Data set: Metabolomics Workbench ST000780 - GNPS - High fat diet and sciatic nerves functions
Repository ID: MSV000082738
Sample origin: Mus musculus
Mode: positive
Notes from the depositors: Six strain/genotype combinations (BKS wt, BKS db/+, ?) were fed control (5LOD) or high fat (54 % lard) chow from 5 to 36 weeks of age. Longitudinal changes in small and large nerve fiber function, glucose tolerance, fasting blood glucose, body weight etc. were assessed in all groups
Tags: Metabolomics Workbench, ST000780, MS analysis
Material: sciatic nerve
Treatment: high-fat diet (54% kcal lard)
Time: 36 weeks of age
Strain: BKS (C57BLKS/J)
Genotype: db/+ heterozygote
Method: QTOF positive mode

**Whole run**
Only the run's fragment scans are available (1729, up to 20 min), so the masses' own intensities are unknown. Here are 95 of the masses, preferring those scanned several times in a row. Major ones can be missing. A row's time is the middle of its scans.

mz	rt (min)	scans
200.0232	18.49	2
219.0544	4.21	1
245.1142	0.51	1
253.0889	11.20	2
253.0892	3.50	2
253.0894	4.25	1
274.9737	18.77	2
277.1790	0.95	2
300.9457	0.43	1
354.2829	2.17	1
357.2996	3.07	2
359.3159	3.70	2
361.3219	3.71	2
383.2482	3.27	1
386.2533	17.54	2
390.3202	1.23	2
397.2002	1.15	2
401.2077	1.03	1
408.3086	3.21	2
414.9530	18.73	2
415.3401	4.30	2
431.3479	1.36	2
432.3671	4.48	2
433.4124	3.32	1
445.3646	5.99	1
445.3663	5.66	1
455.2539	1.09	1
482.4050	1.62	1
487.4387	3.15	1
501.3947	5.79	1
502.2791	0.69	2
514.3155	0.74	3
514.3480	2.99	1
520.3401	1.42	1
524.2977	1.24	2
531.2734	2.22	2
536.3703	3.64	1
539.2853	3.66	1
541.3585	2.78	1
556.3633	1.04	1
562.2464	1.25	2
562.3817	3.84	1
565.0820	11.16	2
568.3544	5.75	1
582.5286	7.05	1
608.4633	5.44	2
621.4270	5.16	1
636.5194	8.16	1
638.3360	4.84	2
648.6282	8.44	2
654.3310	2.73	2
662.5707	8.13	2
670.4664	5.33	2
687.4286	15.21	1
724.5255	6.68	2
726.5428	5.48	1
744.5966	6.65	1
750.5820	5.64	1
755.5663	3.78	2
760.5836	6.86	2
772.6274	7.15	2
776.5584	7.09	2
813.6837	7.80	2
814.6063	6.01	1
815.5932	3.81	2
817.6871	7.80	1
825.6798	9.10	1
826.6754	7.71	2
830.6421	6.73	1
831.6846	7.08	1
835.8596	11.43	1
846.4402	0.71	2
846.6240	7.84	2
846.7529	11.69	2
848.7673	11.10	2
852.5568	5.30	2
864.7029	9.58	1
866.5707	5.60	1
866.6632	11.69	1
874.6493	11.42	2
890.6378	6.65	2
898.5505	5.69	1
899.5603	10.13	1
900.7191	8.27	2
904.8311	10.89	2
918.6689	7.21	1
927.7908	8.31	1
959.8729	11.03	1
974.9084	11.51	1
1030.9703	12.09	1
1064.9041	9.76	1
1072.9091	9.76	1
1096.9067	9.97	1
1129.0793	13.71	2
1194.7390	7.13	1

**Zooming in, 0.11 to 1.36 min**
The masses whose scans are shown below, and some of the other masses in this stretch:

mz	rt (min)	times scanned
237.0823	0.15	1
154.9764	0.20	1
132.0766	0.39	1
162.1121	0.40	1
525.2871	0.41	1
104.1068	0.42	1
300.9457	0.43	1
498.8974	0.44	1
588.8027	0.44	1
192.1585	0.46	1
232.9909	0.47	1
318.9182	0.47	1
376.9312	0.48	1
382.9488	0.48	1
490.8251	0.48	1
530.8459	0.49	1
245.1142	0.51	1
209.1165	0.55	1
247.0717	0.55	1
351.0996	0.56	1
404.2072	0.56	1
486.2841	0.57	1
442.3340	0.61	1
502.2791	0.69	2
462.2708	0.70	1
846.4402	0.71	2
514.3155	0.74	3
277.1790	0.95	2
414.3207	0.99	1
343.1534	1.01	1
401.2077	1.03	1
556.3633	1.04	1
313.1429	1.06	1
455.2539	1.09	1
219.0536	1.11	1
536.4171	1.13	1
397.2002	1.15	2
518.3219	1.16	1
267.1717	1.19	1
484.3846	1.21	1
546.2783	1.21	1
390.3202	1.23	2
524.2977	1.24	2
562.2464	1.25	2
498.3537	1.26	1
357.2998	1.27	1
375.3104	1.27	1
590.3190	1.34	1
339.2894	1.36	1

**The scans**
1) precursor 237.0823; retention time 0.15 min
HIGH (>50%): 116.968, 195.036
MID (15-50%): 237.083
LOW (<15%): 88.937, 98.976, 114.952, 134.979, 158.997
Reads as inorganic or metal-containing ion. Confidence 0.93.

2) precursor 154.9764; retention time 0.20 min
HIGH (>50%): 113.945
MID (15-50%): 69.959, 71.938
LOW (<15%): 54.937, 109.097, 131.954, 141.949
Reads as inorganic or metal-containing ion. Confidence 0.80.

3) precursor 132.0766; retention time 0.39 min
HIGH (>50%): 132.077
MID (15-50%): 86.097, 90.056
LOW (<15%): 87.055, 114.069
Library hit: Creatine; C4H9N3O2; [M+H]+; CN(CC(=O)O)C(=N)N. Regioisomers cannot be ruled out by MS2. Belongs to Organic acids and derivatives > Carboxylic acids and derivatives.
Peaks: 132.077 C4H10N3O2+ (precursor); 90.056 C3H8NO2+ (CH2N2 lost); 87.055 C3H7N2O+ (CH3NO lost)

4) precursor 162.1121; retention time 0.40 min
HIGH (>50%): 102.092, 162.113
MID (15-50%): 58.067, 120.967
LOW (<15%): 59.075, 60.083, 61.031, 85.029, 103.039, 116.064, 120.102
The ion is C7H16NO3+. Confidence 1.00.
Peaks: 162.113 C7H16NO3+ (precursor); 103.039 C4H7O3+ (C3H9N lost); 102.092 C5H12NO+ (C2H4O2 lost); 85.029 C4H5O2+

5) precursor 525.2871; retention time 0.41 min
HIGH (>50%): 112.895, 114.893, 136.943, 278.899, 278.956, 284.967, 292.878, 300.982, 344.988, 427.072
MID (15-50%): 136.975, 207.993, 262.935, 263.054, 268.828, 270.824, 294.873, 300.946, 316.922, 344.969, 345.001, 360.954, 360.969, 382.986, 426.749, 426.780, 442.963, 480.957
Best ion formula, uncertain: C22H46NaO12+. This ion alone may not settle the call.

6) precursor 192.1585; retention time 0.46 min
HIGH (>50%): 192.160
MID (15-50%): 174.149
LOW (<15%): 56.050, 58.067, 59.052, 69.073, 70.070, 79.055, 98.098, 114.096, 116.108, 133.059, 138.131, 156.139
Triisopropanolamine, C9H21NO3, [M+H]+, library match (level 2). SMILES CC(O)CN(CC(C)O)CC(C)O.
Peaks: 192.160 C9H22NO3+ (precursor); 174.149 C9H20NO2+ (H2O lost); 156.139 C9H18NO+ (2 H2O lost); 116.108 C6H14NO+ (C3H8O2 lost)

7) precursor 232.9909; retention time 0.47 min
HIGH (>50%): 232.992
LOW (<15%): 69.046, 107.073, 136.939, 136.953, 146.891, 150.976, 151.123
No formula scored well. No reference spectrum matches.

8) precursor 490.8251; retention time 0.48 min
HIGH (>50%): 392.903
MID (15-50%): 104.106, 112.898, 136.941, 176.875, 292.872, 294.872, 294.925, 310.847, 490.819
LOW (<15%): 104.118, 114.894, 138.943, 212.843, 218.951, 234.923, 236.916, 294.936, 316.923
Reads as inorganic or metal-containing ion. Confidence 0.80.

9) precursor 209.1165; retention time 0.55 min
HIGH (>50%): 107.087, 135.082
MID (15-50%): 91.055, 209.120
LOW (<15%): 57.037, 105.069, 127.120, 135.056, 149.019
The ion is C12H17O3+. Confidence 1.00.
Peaks: 209.120 C12H17O3+ (precursor); 135.082 C9H11O+ (C3H6O2 lost); 107.087 C8H11+ (C4H6O3 lost); 105.069 C8H9+ (C4H8O3 lost); 91.055 C7H7+ (C5H10O3 lost)

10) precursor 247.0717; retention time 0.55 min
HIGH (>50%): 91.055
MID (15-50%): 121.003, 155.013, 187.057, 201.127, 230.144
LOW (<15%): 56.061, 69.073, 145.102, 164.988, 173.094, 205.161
Low-mass fragments fit 91.055 C7H7+. Commonly read as 91.055 (benzyl or tropylium), though other structures fit. Tentative formulas, best first: C12H11N2O4+ 0.53. The first would be C12H10N2O4 as [M+H]+. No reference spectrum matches.

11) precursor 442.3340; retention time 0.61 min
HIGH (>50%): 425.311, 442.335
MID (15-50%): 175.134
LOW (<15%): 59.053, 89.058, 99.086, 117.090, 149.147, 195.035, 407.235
[M+NH4]+ of C21H44O8; probably PPG (7), CC(O)COC(C)COC(C)COC(C)COC(C)COC(C)COC(C)CO or a near isomer. Confidence 0.75. Likely class: Organooxygen compounds.
Structure candidates for C21H44O8 [M+NH4]+, most likely first: PPG (7), CC(O)COC(C)COC(C)COC(C)COC(C)COC(C)COC(C)CO: 0.40; CC(O)COCC(C)OCC(C)OCC(C)OCC(C)OCC(C)OCC(C)O: 0.07; OCCCOCCCOCCCOCCCOCCCOCCCOCCCO: 0.06; other: 0.47
Peaks: 442.335 C21H48NO8+ (precursor); 425.311 C21H45O8+ (NH3 lost); 175.134 C9H19O3+; 117.090 C6H13O2+

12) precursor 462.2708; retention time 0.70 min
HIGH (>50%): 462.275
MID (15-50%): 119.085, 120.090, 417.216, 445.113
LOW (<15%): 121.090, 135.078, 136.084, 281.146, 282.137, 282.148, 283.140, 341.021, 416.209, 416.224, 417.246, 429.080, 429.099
Precursor loses C2H7N to 417.216. Low-mass fragments fit 119.085 C9H11+. No formula scored well. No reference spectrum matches.

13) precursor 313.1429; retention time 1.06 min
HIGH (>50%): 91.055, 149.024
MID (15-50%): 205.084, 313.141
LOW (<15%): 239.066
Benzyl butyl phthalate, CCCCOC(=O)c1ccccc1C(=O)OCc1ccccc1 or a close isomer (C19H20O4, [M+H]+). Confidence 0.96.
Structure candidates for C19H20O4 [M+H]+, most likely first: Benzyl butyl phthalate, CCCCOC(=O)c1ccccc1C(=O)OCc1ccccc1: 0.42; other: 0.58
Peaks: 313.141 C19H21O4+ (precursor); 149.024 C8H5O3+ (C11H16O lost); 91.055 C7H7+

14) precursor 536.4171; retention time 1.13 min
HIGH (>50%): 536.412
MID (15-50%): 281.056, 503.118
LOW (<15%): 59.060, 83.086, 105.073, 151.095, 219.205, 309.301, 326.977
Low-mass fragments fit 83.086 C6H11+, 59.060 C2H7N2+. No formula scored well. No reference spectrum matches.

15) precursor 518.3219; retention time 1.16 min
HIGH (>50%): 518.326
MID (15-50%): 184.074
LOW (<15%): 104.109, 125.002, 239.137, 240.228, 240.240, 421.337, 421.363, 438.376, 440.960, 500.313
Likely the lipid LPC 18:3 (C26H48NO7P, [M+H]+). Confidence 0.72.
Peaks: 518.326 C26H49NO7P+ (precursor); 500.313 C26H47NO6P+ (H2O lost); 184.074 C5H15NO4P+

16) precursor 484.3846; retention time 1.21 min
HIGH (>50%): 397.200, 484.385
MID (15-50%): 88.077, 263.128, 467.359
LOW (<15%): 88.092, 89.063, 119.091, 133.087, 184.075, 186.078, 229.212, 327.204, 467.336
Best ion formula, uncertain: C24H54NO8+. The call may need more than this one scan.

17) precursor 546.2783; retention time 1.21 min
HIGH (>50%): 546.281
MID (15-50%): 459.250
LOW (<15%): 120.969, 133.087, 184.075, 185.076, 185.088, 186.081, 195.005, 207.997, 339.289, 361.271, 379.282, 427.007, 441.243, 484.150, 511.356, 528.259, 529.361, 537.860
Likely the lipid LPS 18:1 (C24H46NO9P, [M+Na]+). Confidence 0.89.
Peaks: 546.281 C24H46NNaO9P+ (precursor); 441.243 C23H38O6P+; 379.282 C21H40NaO4+ (C3H6NO5P lost); 361.271 C21H38NaO3+ (C3H8NO6P lost); 207.997 C3H8NNaO6P+; 133.087 C6H13O3+; 120.969 C2H2O4P+

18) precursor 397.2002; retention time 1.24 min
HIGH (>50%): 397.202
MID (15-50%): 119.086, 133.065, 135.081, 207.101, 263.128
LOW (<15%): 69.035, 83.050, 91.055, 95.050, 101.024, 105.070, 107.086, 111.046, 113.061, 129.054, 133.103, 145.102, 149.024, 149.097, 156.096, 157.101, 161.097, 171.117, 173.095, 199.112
Best ion formula, uncertain: C24H29O5+. Confidence 0.58.
Structure candidates for C24H30O6 [M+H-H2O]+, most likely first: Dimethyldibenzylidene sorbitol, Cc1ccc(C2OC3COC(c4ccc(C)c(C)c4)OC3C(C(O)CO)O2)cc1C: 0.10; Cc1cc(C)cc(C2OC3COC(c4cc(C)cc(C)c4)OC3C(C(O)CO)O2)c1: 0.03; other: 0.87
Peaks: 397.202 C24H29O5+ (precursor); 263.128 C15H19O4+ (C9H10O lost); 207.101 C12H15O3+ (C12H14O2 lost); 199.112 C14H15O+ (C10H14O4 lost); 171.117 C13H15+; 161.097 C11H13O+; 157.101 C12H13+; 149.097 C10H13O+; 149.024 C8H5O3+; 145.102 C11H13+; 135.081 C9H11O+; 133.065 C9H9O+; 129.054 C6H9O3+; 119.086 C9H11+; 107.086 C8H11+; 105.070 C8H9+; 101.024 C4H5O3+; 95.050 C6H7O+; 91.055 C7H7+; 83.050 C5H7O+

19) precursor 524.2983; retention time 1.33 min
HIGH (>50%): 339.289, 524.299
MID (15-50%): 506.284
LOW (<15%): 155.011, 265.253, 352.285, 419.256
Elutes with scan 17, and together they fit one molecule, C24H46NO9P, as [M+Na]+ there and [M+H]+ here. [M+H]+ of LPS 18:1, C24H46NO9P; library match, given at the level the spectrum supports. The chain is known only by its carbons and double bonds. Belongs to lysophosphatidylserine.
Peaks: 524.299 C24H47NO9P+ (precursor); 419.256 C21H40O6P+ (C3H7NO3 lost); 352.285 C21H38NO3+ (C3H9O6P lost); 339.289 C21H39O3+ (C3H8NO6P lost); 265.253 C18H33O+; 155.011 C3H8O5P+

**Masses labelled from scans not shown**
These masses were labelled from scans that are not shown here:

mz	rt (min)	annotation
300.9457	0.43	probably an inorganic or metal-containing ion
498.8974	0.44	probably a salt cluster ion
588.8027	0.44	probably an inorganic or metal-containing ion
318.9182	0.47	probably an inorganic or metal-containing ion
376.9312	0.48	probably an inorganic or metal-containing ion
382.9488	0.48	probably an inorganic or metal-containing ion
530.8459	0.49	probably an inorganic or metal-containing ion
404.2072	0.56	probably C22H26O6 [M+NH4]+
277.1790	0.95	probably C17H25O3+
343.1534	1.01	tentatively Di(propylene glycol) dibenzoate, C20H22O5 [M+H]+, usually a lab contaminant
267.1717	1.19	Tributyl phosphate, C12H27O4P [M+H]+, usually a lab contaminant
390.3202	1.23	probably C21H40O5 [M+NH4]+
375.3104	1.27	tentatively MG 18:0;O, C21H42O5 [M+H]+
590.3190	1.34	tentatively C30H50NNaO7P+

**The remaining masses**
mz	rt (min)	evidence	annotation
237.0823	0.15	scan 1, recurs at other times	probably an inorganic or metal-containing ion (perhaps background, or a peak's tail)
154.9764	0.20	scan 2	probably an inorganic or metal-containing ion
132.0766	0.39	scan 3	putatively Creatine, C4H9N3O2 [M+H]+
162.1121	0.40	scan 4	C7H16NO3+
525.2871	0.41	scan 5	tentatively C22H46NaO12+
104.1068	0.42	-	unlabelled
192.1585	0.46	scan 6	putatively Triisopropanolamine, C9H21NO3 [M+H]+, usually a lab contaminant
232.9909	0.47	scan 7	unlabelled
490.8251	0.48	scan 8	probably an inorganic or metal-containing ion
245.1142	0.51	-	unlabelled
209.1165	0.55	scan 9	C12H17O3+
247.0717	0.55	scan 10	unlabelled
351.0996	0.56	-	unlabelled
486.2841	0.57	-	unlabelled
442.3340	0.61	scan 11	likely PPG (7) or an isomer, C21H44O8 [M+NH4]+, usually a lab contaminant
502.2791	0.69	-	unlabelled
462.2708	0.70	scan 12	unlabelled
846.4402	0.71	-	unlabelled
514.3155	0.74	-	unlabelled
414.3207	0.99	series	probably a PEG-type polymer or detergent, in a series with steps of C2H4O
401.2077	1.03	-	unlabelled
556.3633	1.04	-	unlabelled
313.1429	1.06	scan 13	Benzyl butyl phthalate or an isomer, C19H20O4 [M+H]+, usually a lab contaminant
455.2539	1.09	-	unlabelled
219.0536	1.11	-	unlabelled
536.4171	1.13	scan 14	unlabelled
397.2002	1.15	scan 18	tentatively C24H29O5+
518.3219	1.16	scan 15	likely LPC 18:3, C26H48NO7P [M+H]+
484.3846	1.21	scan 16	tentatively C24H54NO8+
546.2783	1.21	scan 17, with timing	probably [M+Na]+ of the molecule that gives 524.2977 (putatively LPS 18:1)
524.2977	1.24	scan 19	putatively LPS 18:1, C24H46NO9P [M+H]+
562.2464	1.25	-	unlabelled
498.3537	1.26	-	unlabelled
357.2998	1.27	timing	probably [M+H-H2O]+ of the molecule that gives 375.3104 (tentatively MG 18:0;O)
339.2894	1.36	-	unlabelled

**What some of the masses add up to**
- At 1.24 min, 2 masses probably come from one molecule, putatively LPS 18:1 (C24H46NO9P): 524.2977 [M+H]+ and 546.2783 [M+Na]+.
- At 1.27 min, 2 masses probably come from one molecule, tentatively MG 18:0;O (C21H42O5): 375.3104 [M+H]+ and 357.2998 [M+H-H2O]+.